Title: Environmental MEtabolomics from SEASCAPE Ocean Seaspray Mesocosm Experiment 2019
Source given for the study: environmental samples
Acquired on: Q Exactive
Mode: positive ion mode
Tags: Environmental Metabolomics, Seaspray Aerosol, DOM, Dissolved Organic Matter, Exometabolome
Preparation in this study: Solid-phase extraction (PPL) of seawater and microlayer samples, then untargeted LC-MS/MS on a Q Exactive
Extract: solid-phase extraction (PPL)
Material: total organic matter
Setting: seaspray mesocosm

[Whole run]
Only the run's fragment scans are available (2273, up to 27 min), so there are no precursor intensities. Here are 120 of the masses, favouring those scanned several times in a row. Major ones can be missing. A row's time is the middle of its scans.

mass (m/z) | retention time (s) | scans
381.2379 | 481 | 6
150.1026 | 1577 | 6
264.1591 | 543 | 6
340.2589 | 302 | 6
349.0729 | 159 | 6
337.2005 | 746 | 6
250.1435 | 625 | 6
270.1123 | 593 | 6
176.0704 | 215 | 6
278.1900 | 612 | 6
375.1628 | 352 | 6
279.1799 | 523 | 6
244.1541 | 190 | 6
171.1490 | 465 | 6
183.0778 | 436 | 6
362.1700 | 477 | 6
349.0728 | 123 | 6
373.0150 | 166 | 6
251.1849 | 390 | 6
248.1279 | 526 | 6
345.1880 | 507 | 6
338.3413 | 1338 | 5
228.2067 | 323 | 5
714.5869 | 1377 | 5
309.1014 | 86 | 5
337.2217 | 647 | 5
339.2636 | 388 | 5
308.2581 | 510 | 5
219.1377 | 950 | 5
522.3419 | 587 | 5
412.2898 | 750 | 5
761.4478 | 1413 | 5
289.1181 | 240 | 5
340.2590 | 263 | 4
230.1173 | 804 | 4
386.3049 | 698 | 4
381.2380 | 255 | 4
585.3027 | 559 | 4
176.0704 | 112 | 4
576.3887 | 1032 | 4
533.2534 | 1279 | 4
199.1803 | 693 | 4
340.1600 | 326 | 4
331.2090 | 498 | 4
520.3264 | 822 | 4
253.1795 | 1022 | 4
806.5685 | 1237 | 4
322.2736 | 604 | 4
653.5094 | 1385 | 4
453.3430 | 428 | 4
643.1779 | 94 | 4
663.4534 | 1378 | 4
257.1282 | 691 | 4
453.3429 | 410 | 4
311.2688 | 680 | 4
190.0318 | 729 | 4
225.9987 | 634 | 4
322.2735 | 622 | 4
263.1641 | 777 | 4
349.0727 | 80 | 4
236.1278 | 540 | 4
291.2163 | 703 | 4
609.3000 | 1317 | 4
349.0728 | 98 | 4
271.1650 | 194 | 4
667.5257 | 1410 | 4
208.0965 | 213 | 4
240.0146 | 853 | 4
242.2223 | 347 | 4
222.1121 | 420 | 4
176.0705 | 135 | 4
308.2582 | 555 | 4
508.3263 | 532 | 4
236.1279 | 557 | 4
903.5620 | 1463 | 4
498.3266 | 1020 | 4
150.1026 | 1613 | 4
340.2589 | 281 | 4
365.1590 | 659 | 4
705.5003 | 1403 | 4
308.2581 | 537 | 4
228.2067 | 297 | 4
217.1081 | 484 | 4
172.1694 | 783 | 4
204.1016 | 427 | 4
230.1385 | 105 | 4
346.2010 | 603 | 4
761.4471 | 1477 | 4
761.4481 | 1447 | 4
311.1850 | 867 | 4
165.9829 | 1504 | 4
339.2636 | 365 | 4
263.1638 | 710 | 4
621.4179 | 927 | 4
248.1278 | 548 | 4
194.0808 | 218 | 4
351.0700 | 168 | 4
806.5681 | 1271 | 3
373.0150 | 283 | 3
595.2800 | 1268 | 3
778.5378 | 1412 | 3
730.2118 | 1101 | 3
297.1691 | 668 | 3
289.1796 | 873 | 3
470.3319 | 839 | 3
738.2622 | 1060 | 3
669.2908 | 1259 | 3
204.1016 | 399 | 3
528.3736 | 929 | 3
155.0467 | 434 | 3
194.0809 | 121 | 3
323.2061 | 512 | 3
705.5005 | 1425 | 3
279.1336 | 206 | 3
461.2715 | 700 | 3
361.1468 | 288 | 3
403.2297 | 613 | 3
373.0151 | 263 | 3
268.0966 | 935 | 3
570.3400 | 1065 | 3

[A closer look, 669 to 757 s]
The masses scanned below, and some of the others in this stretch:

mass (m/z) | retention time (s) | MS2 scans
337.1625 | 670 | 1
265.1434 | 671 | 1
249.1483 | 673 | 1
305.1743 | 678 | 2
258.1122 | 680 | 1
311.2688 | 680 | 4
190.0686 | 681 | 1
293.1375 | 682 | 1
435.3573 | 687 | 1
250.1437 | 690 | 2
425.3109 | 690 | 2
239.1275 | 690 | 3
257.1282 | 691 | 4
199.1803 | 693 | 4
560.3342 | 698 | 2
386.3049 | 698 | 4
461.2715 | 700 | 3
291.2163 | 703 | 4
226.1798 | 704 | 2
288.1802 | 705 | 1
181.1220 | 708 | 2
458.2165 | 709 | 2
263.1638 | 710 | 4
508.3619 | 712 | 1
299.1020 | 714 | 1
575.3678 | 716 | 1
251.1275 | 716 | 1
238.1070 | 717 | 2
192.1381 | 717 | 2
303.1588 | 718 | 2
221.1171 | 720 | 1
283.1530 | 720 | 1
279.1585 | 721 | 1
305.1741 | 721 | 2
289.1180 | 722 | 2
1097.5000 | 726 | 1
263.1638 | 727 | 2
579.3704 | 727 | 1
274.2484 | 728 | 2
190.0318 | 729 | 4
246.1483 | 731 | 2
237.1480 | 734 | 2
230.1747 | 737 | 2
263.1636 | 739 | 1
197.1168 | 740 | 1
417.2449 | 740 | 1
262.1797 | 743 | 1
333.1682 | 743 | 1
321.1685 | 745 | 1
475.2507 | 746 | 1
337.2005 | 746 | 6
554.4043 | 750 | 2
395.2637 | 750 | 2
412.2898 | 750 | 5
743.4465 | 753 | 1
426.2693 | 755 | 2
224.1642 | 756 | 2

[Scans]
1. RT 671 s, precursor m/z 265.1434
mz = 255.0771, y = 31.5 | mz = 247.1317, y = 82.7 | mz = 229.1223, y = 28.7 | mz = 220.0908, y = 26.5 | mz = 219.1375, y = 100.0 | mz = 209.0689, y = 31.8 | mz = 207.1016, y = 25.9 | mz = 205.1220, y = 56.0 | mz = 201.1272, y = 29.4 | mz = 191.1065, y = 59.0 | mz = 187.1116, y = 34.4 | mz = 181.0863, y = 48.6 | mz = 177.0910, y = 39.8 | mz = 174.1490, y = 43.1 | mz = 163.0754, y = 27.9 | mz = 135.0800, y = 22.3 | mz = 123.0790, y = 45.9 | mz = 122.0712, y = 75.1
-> The ion is C15H21O4+.

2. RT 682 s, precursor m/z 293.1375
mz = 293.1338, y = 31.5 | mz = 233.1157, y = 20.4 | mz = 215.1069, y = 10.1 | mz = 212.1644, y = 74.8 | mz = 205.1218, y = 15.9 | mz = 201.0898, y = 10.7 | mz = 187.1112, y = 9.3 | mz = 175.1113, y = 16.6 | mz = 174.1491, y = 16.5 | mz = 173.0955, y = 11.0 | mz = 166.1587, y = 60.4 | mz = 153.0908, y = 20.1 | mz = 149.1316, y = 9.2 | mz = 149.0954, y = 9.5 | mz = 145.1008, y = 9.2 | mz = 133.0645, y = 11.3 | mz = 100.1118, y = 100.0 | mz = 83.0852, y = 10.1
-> Precursor loses C2H4O2 to 233.1157. Low-mass fragments fit 174.1491 C9H20NO2+, 145.1008 C11H13+, 100.1118 C6H14N+, 83.0852 C6H11+.

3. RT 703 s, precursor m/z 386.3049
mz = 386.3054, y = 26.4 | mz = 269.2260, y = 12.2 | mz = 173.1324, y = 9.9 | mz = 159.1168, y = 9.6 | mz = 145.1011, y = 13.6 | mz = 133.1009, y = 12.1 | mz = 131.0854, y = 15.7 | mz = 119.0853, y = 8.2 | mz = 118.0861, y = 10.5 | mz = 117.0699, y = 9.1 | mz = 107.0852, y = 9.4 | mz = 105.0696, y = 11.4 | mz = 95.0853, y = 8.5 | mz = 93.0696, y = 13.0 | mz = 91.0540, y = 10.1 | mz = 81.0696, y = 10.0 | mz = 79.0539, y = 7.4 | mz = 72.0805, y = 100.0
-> The ion is C25H40NO2+.

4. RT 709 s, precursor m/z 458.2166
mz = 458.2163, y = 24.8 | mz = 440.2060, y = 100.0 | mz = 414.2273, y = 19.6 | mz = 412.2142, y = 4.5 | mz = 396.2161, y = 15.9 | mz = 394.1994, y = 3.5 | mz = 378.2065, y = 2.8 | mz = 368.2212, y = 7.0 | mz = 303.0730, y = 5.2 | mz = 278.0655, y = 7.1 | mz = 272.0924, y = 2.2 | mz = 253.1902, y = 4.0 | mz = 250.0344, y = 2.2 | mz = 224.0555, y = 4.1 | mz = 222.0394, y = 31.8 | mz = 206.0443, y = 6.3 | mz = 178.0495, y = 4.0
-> Likely formula C25H31NO7 ([M+H]+, ion C25H32NO7+).
Possible structures for C25H31NO7 [M+H]+ (probability):
Thallusin, CC1(C)CCCC2(C)C1CCC1(C)OC(C(=O)O)=C(c3ccc(C(=O)O)nc3C(=O)O)CC12: 0.34
something else: 0.66

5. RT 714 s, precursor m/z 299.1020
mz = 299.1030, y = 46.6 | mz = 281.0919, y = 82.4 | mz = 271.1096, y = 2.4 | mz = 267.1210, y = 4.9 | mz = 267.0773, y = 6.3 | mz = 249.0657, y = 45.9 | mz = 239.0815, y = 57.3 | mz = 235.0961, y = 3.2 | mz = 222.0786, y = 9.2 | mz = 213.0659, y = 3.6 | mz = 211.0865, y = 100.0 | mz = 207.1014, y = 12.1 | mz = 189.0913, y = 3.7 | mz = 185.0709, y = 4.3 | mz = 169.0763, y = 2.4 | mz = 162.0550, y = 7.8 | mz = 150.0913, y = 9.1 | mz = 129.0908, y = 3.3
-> Likely formula C16H14N2O4 ([M+H]+, ion C16H15N2O4+). Likely class: Harmala alkaloids.
Possible structures for C16H14N2O4 [M+H]+ (probability):
COC(=O)C(O)CC(=O)c1nccc2c1[nH]c1ccccc12 (in silico): 0.15
something else: 0.85

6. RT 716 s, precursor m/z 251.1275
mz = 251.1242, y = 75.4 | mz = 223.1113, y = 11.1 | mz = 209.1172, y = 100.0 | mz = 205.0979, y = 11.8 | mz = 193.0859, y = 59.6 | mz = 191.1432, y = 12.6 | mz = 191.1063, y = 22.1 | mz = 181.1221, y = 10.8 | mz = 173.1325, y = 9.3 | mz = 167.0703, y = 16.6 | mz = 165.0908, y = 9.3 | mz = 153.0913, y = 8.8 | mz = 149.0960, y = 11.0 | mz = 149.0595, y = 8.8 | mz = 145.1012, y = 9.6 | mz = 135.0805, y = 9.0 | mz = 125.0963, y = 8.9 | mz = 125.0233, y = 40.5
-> The ion is C14H19O4+.

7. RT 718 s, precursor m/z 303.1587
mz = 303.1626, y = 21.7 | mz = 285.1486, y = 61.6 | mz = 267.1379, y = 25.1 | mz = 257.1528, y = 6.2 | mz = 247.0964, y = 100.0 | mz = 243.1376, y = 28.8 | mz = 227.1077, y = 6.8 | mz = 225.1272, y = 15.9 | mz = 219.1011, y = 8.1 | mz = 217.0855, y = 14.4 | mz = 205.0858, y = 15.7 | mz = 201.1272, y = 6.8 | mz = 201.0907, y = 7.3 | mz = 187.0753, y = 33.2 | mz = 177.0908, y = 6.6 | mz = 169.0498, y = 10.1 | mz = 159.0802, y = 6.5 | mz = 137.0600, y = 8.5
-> The ion is C18H23O4+.

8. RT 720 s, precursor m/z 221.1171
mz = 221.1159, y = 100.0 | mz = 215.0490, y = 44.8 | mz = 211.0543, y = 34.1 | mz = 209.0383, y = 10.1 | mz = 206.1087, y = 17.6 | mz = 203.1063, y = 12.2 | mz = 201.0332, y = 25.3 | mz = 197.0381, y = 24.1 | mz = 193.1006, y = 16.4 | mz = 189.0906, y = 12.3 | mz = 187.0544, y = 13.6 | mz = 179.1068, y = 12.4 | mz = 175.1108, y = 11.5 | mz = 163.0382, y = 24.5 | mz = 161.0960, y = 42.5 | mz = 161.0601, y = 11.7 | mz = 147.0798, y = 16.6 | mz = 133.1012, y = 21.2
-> Precursor loses H2O to 203.1063, CH4O to 189.0906, C2H2O to 179.1068, C2H4O2 to 161.0960. Tentative composition C13H17O3+.

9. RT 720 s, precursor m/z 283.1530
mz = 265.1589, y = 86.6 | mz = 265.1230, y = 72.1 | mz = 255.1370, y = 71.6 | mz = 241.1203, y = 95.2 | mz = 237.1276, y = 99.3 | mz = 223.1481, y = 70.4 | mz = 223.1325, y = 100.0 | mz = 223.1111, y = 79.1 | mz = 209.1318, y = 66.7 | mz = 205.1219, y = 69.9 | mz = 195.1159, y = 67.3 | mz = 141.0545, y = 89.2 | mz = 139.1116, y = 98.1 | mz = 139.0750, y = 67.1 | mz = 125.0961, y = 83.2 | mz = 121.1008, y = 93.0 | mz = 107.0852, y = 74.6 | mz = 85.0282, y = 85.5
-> Precursor loses C2H4O2 to 223.1325, C6H10O5 to 121.1008. Tentative composition C15H23O5+. A better scan would help confirm this.

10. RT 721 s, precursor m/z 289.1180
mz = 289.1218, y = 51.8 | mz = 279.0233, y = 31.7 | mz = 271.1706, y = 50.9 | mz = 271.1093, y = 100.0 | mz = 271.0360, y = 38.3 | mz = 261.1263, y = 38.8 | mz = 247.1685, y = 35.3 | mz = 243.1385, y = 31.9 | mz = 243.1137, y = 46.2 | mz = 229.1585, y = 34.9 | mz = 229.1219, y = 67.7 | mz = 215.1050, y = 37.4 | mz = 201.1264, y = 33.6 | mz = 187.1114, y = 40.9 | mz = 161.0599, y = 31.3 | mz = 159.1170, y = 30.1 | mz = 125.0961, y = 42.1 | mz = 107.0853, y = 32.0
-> Precursor loses CH2O2 to 243.1137. Tentative composition C15H17N2O4+.

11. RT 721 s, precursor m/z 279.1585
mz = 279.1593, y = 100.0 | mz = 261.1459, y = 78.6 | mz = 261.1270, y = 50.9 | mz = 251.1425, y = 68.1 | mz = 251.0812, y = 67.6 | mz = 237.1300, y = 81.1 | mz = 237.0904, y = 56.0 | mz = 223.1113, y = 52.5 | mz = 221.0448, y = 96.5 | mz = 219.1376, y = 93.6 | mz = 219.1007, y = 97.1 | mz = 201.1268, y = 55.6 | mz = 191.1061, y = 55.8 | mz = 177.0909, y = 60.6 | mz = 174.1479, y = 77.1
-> Precursor loses C2H4O2 to 219.1376. The ion is C16H23O4+.

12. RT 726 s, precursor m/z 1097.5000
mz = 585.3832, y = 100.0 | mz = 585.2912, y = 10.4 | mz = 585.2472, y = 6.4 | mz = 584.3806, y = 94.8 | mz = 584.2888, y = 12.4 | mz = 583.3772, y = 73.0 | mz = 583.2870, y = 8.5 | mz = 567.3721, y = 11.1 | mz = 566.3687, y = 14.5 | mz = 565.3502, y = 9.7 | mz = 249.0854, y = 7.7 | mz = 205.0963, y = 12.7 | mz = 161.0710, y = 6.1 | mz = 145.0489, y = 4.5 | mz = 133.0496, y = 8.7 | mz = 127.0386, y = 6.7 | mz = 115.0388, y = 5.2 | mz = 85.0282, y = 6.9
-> Low-mass fragments fit 133.0496 C5H9O4+, 127.0386 C6H7O3+, 115.0388 C5H7O3+, 85.0282 C4H5O2+.

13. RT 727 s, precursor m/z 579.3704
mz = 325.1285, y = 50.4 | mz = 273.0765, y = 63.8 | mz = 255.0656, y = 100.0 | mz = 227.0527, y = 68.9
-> Tentative composition C27H56NaO11+. This ion alone may not settle the call.

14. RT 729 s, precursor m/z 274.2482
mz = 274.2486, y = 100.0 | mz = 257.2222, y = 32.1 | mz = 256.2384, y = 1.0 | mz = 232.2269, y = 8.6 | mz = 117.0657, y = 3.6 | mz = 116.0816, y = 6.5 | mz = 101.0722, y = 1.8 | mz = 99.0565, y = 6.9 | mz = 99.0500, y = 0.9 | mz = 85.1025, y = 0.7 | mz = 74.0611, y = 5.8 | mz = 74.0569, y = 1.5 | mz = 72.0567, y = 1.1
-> Likely formula C14H31N3O2 ([M+H]+, ion C14H32N3O2+).
Possible structures for C14H31N3O2 [M+H]+ (probability):
2-(3-decoxy-2-hydroxypropyl)guanidine, CCCCCCCCCCOCC(O)CN=C(N)N: 0.48
something else: 0.52

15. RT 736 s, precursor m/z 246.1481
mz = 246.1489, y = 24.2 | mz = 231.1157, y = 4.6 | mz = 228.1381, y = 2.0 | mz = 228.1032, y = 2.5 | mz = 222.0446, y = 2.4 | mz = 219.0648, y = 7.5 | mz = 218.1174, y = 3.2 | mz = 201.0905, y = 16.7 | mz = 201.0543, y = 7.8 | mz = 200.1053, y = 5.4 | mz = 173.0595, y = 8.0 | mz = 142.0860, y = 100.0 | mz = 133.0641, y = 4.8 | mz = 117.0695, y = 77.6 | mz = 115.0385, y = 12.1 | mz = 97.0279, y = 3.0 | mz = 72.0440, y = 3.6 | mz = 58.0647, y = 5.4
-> The ion is C15H20NO2+.

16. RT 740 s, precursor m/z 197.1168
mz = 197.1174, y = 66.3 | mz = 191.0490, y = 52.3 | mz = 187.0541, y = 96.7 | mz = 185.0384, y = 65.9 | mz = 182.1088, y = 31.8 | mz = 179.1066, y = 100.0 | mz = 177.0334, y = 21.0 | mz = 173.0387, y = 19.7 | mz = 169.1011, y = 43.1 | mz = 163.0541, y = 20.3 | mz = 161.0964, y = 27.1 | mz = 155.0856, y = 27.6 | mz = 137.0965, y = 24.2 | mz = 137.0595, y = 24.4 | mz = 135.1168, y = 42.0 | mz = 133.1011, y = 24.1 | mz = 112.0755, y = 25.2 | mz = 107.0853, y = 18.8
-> Precursor loses H2O to 179.1066, 2 H2O to 161.0964, C2H4O2 to 137.0965, CH2O2 + H2O to 133.1011. [M+H]+ of C11H16O3; probably Loliolide, CC1(C)CC(O)CC2(C)OC(=O)C=C12 or a near isomer.

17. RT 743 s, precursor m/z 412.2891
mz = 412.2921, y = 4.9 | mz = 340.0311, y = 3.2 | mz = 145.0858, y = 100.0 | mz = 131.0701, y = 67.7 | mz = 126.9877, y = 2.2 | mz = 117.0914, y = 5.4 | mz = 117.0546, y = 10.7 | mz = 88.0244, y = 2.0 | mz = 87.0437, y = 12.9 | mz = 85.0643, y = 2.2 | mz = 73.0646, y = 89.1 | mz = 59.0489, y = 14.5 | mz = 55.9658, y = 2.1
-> Tentative composition C19H42NO8+.

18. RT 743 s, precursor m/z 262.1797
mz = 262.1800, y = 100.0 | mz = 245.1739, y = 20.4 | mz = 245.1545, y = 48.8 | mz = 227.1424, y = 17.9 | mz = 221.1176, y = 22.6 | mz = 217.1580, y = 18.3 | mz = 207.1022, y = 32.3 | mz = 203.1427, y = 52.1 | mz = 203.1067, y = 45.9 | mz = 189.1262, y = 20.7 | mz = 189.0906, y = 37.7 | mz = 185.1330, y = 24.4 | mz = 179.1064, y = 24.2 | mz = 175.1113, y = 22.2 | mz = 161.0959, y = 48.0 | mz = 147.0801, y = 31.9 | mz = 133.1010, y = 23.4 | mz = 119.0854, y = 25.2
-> Precursor loses H2O + NH3 to 227.1424, CH3NO to 217.1580, C3H9N to 203.1067. Tentative composition C16H24NO2+.

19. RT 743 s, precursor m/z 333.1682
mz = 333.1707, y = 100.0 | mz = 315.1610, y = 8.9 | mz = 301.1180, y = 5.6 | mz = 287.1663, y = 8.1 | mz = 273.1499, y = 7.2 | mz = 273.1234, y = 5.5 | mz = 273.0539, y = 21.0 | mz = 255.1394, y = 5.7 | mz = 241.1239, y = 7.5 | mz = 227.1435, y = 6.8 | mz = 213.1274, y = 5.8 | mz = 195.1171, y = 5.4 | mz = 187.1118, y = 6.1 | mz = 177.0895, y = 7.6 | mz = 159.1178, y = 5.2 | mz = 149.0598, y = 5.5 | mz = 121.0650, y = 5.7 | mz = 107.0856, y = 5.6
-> Tentative composition C19H25O5+.

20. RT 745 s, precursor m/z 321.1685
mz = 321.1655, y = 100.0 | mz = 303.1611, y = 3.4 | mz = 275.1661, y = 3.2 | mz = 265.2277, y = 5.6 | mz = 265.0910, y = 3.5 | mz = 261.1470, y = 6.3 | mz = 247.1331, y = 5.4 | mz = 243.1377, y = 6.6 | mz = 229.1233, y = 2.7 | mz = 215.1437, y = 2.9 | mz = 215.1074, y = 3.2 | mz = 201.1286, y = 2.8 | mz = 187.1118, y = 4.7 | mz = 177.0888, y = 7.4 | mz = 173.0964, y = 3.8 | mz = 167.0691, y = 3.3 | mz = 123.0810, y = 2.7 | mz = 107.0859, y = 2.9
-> Precursor loses C2H4O2 to 261.1470. Low-mass fragments fit 107.0859 C8H11+.

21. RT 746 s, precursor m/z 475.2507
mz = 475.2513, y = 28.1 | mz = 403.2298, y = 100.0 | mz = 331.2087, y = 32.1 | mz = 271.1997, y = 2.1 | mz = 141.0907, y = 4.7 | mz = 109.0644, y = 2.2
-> Likely formula C21H40O10 ([M+Na]+, ion C21H40NaO10+). Likely class: Carboxylic acids and derivatives.

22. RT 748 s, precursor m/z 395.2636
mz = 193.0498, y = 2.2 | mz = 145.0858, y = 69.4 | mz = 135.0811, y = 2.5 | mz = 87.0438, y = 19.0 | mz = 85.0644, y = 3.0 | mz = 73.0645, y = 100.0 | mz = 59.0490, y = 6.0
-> Tentative composition C19H39O8+.

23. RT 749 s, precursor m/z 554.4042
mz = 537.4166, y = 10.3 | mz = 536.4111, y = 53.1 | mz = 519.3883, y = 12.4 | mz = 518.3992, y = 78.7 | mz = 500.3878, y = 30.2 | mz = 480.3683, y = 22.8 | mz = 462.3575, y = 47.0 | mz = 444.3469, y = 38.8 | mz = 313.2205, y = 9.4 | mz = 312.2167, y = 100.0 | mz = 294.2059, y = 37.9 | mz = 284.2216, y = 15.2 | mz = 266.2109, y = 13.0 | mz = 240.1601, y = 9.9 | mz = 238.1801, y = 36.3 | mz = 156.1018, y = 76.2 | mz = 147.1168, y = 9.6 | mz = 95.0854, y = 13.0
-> Likely formula C31H55NO7 ([M+H]+, ion C31H56NO7+). A better scan would help confirm this.

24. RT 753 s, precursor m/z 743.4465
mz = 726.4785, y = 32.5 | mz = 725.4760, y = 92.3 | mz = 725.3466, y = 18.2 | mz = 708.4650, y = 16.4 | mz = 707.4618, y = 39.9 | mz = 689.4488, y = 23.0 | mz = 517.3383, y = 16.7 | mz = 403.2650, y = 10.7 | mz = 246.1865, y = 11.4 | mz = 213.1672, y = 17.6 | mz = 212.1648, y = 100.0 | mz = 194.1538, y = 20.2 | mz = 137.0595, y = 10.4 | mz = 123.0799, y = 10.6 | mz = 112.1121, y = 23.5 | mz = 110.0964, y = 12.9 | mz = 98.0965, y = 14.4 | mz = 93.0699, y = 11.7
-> Low-mass fragments fit 112.1121 C7H14N+, 110.0964 C7H12N+, 98.0965 C6H12N+, 93.0699 C7H9+.

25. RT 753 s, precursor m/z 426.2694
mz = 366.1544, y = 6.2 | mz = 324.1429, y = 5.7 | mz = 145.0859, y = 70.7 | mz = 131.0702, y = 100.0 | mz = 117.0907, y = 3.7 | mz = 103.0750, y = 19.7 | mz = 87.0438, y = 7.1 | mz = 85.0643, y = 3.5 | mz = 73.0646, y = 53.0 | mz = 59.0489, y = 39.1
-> Low-mass fragments fit 145.0859 C7H13O3+, 131.0702 C6H11O3+, 103.0750 C5H11O2+, 73.0646 C4H9O+, 59.0489 C3H7O+. Formula candidates: C19H40NO9+, score 0.87. Top candidate: [M+NH4]+ of C19H36O9.

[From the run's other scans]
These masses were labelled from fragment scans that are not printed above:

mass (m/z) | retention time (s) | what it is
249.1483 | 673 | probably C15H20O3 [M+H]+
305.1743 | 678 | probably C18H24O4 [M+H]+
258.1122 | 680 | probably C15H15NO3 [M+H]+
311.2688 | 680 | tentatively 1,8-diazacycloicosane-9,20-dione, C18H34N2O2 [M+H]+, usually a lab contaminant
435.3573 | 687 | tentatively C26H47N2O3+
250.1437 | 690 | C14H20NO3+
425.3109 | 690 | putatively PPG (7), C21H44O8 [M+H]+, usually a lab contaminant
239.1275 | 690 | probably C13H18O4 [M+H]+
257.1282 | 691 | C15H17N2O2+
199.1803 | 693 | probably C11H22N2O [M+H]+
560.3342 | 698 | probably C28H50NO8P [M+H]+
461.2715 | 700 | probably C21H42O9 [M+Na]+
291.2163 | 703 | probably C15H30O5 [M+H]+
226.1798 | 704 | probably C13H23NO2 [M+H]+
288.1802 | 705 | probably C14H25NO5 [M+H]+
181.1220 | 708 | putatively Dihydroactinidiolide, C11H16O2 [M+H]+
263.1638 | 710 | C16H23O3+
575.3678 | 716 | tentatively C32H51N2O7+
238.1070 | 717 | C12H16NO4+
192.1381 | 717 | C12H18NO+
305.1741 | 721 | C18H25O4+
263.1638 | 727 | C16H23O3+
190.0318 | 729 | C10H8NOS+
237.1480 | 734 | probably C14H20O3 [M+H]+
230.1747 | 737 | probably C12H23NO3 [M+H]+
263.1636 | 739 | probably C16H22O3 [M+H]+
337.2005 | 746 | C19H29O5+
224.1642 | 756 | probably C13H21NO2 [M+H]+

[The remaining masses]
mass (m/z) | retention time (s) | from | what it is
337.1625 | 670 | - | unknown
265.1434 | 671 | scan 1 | C15H21O4+
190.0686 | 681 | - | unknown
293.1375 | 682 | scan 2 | unknown
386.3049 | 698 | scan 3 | C25H40NO2+
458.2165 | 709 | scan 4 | probably C25H31NO7 [M+H]+
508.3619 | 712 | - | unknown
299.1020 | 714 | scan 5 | probably C16H14N2O4 [M+H]+
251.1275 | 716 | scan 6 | C14H19O4+
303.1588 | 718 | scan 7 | C18H23O4+
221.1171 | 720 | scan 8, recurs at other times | tentatively C13H17O3+ (perhaps background, or a peak's tail)
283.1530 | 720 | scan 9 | tentatively C15H23O5+
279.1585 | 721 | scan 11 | probably C16H23O4+
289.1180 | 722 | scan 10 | tentatively C15H17N2O4+
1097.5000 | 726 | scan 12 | unknown
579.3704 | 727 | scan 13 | tentatively C27H56NaO11+
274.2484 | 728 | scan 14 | probably C14H31N3O2 [M+H]+
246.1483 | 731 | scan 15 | C15H20NO2+
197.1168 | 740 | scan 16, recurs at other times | likely Loliolide or an isomer, C11H16O3 [M+H]+ (perhaps background, or a peak's tail)
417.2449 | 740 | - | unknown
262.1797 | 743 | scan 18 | tentatively C16H24NO2+
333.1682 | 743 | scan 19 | tentatively C19H25O5+
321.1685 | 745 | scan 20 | unknown
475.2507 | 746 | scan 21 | probably C21H40O10 [M+Na]+
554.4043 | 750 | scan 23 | probably C31H55NO7 [M+H]+
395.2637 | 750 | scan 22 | tentatively C19H39O8+
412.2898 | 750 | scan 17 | tentatively C19H42NO8+
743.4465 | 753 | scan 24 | unknown
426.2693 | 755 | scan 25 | unknown